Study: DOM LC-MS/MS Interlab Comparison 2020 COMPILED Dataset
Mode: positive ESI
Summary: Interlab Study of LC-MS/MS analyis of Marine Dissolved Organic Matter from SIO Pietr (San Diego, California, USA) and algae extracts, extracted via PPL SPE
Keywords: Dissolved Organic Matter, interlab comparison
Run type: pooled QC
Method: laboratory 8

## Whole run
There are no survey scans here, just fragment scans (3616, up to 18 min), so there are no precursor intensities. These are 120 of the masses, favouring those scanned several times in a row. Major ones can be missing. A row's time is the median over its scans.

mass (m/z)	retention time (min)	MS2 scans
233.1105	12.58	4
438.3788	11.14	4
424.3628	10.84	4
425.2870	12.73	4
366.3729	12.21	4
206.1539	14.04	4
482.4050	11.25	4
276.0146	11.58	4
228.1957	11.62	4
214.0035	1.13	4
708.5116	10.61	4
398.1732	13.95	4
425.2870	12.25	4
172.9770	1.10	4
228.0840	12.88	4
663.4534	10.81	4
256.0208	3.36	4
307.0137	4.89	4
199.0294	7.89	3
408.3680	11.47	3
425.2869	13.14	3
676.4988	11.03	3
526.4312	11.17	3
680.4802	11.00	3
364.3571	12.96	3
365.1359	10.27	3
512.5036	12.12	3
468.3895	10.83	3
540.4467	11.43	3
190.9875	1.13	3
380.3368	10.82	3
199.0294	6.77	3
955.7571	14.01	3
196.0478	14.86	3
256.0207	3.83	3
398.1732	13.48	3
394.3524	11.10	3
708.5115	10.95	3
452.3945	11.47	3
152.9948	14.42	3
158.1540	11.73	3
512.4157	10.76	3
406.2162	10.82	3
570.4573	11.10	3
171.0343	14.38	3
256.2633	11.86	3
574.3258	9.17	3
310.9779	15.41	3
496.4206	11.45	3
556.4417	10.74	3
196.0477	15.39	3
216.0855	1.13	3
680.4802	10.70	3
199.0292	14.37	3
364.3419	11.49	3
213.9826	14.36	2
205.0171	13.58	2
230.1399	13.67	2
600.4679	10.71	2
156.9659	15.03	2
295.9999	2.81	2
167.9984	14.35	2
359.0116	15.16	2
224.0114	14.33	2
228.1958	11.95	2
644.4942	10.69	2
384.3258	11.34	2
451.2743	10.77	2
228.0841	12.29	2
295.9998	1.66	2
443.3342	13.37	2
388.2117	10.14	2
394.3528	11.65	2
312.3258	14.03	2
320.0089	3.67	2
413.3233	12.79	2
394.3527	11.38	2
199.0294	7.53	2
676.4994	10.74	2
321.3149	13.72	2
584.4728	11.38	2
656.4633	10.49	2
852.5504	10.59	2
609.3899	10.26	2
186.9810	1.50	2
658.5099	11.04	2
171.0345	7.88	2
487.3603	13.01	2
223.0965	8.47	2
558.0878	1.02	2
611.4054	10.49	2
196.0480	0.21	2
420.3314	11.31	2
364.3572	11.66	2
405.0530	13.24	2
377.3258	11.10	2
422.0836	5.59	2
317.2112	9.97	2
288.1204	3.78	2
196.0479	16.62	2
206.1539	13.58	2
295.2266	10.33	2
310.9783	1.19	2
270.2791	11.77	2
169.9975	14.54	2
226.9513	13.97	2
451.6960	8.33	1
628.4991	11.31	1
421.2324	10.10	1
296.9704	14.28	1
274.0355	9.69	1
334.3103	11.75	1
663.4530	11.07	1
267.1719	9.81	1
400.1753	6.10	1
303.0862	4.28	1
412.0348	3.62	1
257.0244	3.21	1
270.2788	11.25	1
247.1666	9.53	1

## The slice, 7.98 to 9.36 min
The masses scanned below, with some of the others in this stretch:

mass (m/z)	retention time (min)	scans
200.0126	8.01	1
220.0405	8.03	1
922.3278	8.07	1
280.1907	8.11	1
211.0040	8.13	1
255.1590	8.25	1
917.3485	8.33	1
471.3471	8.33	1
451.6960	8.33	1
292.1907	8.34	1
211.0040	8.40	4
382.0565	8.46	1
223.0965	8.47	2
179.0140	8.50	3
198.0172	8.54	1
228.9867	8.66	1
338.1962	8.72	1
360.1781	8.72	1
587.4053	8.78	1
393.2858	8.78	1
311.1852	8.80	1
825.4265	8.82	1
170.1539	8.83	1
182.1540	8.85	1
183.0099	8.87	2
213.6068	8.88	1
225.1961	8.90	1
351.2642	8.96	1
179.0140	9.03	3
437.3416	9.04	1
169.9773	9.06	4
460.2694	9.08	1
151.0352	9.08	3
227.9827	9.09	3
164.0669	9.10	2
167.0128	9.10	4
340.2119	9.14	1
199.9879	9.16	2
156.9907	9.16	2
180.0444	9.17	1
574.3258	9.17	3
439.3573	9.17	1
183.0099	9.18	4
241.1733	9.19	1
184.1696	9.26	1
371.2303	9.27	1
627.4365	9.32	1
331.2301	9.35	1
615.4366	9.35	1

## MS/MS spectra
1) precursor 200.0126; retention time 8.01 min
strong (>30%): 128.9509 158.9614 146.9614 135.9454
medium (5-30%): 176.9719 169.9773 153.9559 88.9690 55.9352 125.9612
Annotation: Reads as inorganic or metal-containing ion.

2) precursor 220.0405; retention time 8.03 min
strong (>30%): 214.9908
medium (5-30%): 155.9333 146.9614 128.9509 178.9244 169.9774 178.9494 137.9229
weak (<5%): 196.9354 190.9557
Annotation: Reads as inorganic or metal-containing ion.

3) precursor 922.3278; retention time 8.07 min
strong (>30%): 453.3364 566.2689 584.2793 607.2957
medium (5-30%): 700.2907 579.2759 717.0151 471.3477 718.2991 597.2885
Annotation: Unknown.

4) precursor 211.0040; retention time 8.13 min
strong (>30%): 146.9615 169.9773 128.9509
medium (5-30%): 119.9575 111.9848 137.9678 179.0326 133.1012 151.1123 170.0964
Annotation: Reads as inorganic or metal-containing ion.

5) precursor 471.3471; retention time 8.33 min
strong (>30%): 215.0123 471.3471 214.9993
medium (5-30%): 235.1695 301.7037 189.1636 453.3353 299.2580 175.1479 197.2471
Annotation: Ion formula C30H47O4+; adduct and structure open.

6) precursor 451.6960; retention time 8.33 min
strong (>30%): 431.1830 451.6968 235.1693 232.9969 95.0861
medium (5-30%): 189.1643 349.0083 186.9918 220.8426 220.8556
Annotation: No confident match or formula.

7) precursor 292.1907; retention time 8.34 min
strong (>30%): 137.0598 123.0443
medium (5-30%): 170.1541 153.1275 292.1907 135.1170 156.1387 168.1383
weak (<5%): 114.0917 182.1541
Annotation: Ion C17H26NO3+, likely [M+H]+ of C17H25NO3; structure open. Class: Phenols.
Assigned peaks: 114.0917 C6H12NO+ | 123.0443 C7H7O2+ | 135.1170 C10H15+ | 137.0598 C8H9O2+ | 153.1275 C10H17O+ | 156.1387 C9H18NO+ | 168.1383 C10H18NO+ | 170.1541 C10H20NO+ | 182.1541 C11H20NO+ | 292.1907 C17H26NO3+ precursor
Ranked candidates for C17H25NO3 [M+H]+: N-[(4-hydroxy-3-methoxyphenyl)methyl]non-6-enamide, CCC=CCCCCC(=O)NCc1ccc(O)c(OC)c1, p=17% | Norcapsaicin, COc1cc(CNC(=O)CCCC=CC(C)C)ccc1O, p=6% | N-[(3,4-dihydroxyphenyl)methyl]-8-methylnon-6-enamide, CC(C)C=CCCCCC(=O)NCc1ccc(O)c(O)c1, p=4% | none of these, p=73%

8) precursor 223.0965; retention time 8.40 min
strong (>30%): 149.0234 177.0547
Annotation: Best structure, with high confidence: Diethyl phthalate, CCOC(=O)c1ccccc1C(=O)OCC (C12H14O4, [M+H]+). Class: Benzene and substituted derivatives.
Assigned peaks: 149.0234 C8H5O3+ | 177.0547 C10H9O3+
Ranked candidates for C12H14O4 [M+H]+: Diethyl phthalate, CCOC(=O)c1ccccc1C(=O)OCC, p=94% | none of these, p=6%

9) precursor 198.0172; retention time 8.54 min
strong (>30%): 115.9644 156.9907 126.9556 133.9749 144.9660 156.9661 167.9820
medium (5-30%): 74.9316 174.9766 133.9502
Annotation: Reads as inorganic or metal-containing ion.

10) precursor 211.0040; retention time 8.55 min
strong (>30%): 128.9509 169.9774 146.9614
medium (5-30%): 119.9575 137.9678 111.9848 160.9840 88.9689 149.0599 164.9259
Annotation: Reads as inorganic or metal-containing ion.

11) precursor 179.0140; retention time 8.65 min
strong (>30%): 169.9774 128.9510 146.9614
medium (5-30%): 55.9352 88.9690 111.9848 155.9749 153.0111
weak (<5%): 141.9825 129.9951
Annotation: Reads as inorganic or metal-containing ion.

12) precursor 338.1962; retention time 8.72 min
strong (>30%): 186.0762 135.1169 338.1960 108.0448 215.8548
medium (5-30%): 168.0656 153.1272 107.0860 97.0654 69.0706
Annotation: Ion C18H28NO5+, likely [M+H]+ of C18H27NO5; structure open.
Assigned peaks: 69.0706 C5H9+ | 97.0654 C6H9O+ | 107.0860 C8H11+ | 108.0448 C6H6NO+ | 135.1169 C10H15+ | 153.1272 C10H17O+ | 168.0656 C8H10NO3+ | 186.0762 C8H12NO4+ | 338.1960 C18H28NO5+ precursor

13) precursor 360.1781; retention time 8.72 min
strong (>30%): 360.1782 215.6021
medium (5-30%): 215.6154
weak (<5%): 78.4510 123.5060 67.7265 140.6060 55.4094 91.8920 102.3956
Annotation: Comes out with scan 12, and the two masses fit one molecule, C18H27NO5, as [M+H]+ there and [M+Na]+ here. That would make the ion C18H27NNaO5+.

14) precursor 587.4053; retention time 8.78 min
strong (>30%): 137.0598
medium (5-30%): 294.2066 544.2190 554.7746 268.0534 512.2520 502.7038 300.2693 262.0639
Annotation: Ion formula C34H55N2O6+; adduct and structure open. Class: Phenols.
Assigned peaks: 137.0598 C8H9O2+ | 294.2066 C17H28NO3+ | 300.2693 C21H34N+

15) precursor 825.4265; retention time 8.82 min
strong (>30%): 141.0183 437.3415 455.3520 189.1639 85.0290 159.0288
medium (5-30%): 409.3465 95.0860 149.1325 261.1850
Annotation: Ion C42H65O16+, likely [M+H]+ of C42H64O16; structure open. Class: Prenol lipids.
Assigned peaks: 85.0290 C4H5O2+ | 95.0860 C7H11+ | 141.0183 C6H5O4+ | 149.1325 C11H17+ | 159.0288 C6H7O5+ | 189.1639 C14H21+ | 261.1850 C17H25O2+ | 409.3465 C29H45O+ | 437.3415 C30H45O2+ | 455.3520 C30H47O3+

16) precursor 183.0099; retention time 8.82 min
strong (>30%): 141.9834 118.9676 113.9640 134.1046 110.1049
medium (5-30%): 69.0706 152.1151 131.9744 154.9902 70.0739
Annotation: Reads as inorganic or metal-containing ion. This scan alone may not settle the call.

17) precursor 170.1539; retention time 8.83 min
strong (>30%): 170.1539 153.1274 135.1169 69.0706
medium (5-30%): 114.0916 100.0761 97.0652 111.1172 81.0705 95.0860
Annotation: Ion formula C10H20NO+; adduct and structure open.
Assigned peaks: 69.0706 C5H9+ | 81.0705 C6H9+ | 95.0860 C7H11+ | 97.0652 C6H9O+ | 100.0761 C5H10NO+ | 111.1172 C8H15+ | 114.0916 C6H12NO+ | 135.1169 C10H15+ | 153.1274 C10H17O+ | 170.1539 C10H20NO+ precursor

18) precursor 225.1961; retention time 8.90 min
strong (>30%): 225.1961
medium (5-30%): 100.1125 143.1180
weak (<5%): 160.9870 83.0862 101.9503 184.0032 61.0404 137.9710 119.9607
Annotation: Best structure, with high confidence: Dicyclohexylurea, O=C(NC1CCCCC1)NC1CCCCC1 (C13H24N2O, [M+H]+).
Assigned peaks: 83.0862 C6H11+ | 100.1125 C6H14N+ | 143.1180 C7H15N2O+ | 225.1961 C13H25N2O+ precursor
Ranked candidates for C13H24N2O [M+H]+: Dicyclohexylurea, O=C(NC1CCCCC1)NC1CCCCC1, p=95% | none of these, p=5%

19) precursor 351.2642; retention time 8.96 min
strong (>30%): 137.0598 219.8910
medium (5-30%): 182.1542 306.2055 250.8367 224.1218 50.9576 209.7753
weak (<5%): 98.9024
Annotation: Best ion formula, uncertain: C20H35N2O3+.
Assigned peaks: 137.0598 C8H9O2+ | 182.1542 C11H20NO+

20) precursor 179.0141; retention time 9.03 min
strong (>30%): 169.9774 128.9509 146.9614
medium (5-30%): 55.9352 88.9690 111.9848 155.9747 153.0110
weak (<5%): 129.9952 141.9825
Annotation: Reads as inorganic or metal-containing ion.

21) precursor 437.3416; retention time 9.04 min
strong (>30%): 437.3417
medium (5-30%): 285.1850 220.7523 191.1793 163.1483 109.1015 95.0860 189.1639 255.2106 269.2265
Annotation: Ion formula C30H45O2+; adduct and structure open.
Assigned peaks: 95.0860 C7H11+ | 109.1015 C8H13+ | 163.1483 C12H19+ | 189.1639 C14H21+ | 191.1793 C14H23+ | 255.2106 C19H27+ | 269.2265 C20H29+ | 285.1850 C19H25O2+ | 437.3417 C30H45O2+ precursor

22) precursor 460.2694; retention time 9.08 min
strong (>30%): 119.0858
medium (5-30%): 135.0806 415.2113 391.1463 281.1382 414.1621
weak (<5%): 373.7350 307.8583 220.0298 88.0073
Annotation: Ranked ion formulas (unconfirmed): C26H38NO6+ 0.54. Assuming C26H38NO6+: assigned ions: 415.2113 C24H31O6+, 281.1382 C15H21O5+, 135.0806 C9H11O+, 119.0858 C9H11+.

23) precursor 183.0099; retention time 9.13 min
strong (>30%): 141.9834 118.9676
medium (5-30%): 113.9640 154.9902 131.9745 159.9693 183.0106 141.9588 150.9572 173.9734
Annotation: Reads as inorganic or metal-containing ion.

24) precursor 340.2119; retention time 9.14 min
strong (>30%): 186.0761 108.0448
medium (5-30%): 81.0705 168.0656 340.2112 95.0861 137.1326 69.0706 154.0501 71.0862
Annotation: Ion formula C18H30NO5+; adduct and structure open.
Assigned peaks: 69.0706 C5H9+ | 71.0862 C5H11+ | 81.0705 C6H9+ | 95.0861 C7H11+ | 108.0448 C6H6NO+ | 137.1326 C10H17+ | 154.0501 C7H8NO3+ | 168.0656 C8H10NO3+ | 186.0761 C8H12NO4+ | 340.2112 C18H30NO5+ precursor

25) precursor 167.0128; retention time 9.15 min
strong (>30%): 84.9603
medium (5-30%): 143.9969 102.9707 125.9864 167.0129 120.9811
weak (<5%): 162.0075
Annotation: Reads as inorganic or metal-containing ion.

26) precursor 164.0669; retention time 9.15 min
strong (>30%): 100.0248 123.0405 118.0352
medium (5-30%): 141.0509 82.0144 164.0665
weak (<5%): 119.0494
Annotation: Likely magnesium adduct ion: MgC6H10N3O+.

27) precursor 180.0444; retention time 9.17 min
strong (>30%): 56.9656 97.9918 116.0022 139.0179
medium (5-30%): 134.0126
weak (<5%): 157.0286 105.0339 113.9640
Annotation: Likely calcium adduct ion: CaC6H10N3O+.

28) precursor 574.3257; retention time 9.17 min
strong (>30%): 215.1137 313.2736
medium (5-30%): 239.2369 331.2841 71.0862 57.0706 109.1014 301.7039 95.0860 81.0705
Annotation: Best ion formula, uncertain: C25H52NO11S+.
Assigned peaks: 57.0706 C4H9+ | 71.0862 C5H11+ | 81.0705 C6H9+ | 95.0860 C7H11+ | 109.1014 C8H13+ | 239.2369 C16H31O+ | 313.2736 C19H37O3+ | 331.2841 C19H39O4+

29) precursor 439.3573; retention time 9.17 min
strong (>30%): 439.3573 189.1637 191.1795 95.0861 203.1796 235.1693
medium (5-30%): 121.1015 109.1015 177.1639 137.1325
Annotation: Putatively Katonic acid (C30H48O3, [M+H-H2O]+): CC1(C(=O)O)CCC2(C)CCC3(C)C(=CCC4C5(C)CCC(O)C(C)(C)C5CCC43C)C2C1 A positional isomer or stereoisomer could give the same spectrum. Belongs to Lipids and lipid-like molecules > Prenol lipids.
Assigned peaks: 95.0861 C7H11+ | 109.1015 C8H13+ | 121.1015 C9H13+ | 137.1325 C10H17+ | 177.1639 C13H21+ | 189.1637 C14H21+ | 191.1795 C14H23+ | 203.1796 C15H23+ | 235.1693 C15H23O2+ | 439.3573 C30H47O2+ precursor

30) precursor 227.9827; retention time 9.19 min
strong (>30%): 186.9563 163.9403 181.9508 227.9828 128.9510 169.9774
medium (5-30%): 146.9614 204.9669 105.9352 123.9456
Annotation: Reads as inorganic or metal-containing ion.

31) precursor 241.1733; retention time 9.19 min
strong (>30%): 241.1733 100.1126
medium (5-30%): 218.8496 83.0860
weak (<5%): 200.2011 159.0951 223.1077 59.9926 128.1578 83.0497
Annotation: [M+H]+ of C13H24N2S, probably N,N'-Dicyclohexylthiourea, S=C(NC1CCCCC1)NC1CCCCC1.
Assigned peaks: 83.0860 C6H11+ | 100.1126 C6H14N+ | 159.0951 C7H15N2S+ | 241.1733 C13H25N2S+ precursor
Ranked candidates for C13H24N2S [M+H]+: N,N'-Dicyclohexylthiourea, S=C(NC1CCCCC1)NC1CCCCC1, p=73% | none of these, p=27%

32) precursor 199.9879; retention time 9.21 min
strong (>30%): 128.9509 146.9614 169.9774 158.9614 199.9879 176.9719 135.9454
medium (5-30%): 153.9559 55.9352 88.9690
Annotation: Reads as inorganic or metal-containing ion.

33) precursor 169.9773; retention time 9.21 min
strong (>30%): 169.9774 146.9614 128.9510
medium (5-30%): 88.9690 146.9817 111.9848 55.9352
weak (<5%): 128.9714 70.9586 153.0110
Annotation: Reads as inorganic or metal-containing ion.

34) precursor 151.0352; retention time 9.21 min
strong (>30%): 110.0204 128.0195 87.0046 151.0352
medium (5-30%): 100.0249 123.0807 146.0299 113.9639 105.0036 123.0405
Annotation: Precursor loses CO to 123.0405.

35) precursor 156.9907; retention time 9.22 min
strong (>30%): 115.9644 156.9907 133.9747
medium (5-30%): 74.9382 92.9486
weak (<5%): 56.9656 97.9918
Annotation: Reads as inorganic or metal-containing ion.

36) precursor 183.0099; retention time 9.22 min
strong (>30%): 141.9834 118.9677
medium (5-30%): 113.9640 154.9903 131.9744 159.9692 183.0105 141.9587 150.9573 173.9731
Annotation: Reads as inorganic or metal-containing ion.

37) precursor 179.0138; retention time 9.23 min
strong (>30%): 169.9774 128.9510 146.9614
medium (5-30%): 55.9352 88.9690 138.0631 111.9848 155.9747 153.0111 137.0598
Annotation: Reads as inorganic or metal-containing ion.

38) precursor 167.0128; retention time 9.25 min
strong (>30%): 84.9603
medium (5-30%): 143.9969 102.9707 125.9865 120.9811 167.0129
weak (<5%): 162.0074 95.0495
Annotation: Reads as inorganic or metal-containing ion.

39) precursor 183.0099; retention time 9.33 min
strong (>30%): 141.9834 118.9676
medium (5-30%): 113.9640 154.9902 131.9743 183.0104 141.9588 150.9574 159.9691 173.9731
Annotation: Reads as inorganic or metal-containing ion.

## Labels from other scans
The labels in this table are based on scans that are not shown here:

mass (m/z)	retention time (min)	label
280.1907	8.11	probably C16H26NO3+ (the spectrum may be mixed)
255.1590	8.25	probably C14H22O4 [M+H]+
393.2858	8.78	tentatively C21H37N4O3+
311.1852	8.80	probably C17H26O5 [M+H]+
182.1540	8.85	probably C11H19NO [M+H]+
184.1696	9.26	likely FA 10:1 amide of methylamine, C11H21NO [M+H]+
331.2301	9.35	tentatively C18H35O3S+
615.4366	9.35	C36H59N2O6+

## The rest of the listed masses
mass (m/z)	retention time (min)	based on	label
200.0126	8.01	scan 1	probably an inorganic or metal-containing ion
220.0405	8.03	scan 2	probably an inorganic or metal-containing ion
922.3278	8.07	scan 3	unlabelled
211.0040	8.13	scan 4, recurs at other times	probably an inorganic or metal-containing ion (perhaps background, or a peak's tail)
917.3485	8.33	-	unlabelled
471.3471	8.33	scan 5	probably C30H47O4+
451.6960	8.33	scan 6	unlabelled
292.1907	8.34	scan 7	probably C17H25NO3 [M+H]+
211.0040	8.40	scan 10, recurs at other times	probably an inorganic or metal-containing ion (perhaps background, or a peak's tail)
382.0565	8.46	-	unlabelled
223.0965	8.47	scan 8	Diethyl phthalate, C12H14O4 [M+H]+, usually a lab contaminant
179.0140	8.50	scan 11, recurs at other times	probably an inorganic or metal-containing ion (perhaps background, or a peak's tail)
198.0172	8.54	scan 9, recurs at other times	probably an inorganic or metal-containing ion (perhaps background, or a peak's tail)
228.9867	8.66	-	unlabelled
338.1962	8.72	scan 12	probably C18H27NO5 [M+H]+
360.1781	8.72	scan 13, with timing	probably [M+Na]+ of the molecule that gives 338.1962 (C18H27NO5)
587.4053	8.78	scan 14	C34H55N2O6+
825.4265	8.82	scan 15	probably C42H64O16 [M+H]+
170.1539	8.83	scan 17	C10H20NO+
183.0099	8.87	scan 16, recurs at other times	probably an inorganic or metal-containing ion (perhaps background, or a peak's tail)
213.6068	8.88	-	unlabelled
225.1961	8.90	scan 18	Dicyclohexylurea, C13H24N2O [M+H]+, usually a lab contaminant
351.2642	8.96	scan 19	tentatively C20H35N2O3+
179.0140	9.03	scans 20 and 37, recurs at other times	probably an inorganic or metal-containing ion (perhaps background, or a peak's tail)
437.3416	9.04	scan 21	C30H45O2+
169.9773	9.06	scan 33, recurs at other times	probably an inorganic or metal-containing ion (perhaps background, or a peak's tail)
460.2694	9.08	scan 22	unlabelled
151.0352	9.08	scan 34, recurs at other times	unlabelled (perhaps background, or a peak's tail)
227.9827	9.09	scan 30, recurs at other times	probably an inorganic or metal-containing ion (perhaps background, or a peak's tail)
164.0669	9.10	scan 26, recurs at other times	probably a magnesium adduct ion (perhaps background, or a peak's tail)
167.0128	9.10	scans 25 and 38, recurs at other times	probably an inorganic or metal-containing ion (perhaps background, or a peak's tail)
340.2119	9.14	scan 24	C18H30NO5+
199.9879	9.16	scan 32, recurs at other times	probably an inorganic or metal-containing ion (perhaps background, or a peak's tail)
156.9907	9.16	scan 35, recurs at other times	probably an inorganic or metal-containing ion (perhaps background, or a peak's tail)
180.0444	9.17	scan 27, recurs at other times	probably a calcium adduct ion (perhaps background, or a peak's tail)
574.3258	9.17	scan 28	tentatively C25H52NO11S+
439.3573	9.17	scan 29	putatively Katonic acid, C30H48O3 [M+H-H2O]+
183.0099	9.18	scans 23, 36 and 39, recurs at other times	probably an inorganic or metal-containing ion (perhaps background, or a peak's tail)
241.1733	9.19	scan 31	likely N,N'-Dicyclohexylthiourea, C13H24N2S [M+H]+, usually a lab contaminant
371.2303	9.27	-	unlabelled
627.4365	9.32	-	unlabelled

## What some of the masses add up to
- At 8.72 min, 2 masses probably come from one molecule, C18H27NO5: 338.1962 [M+H]+ and 360.1781 [M+Na]+.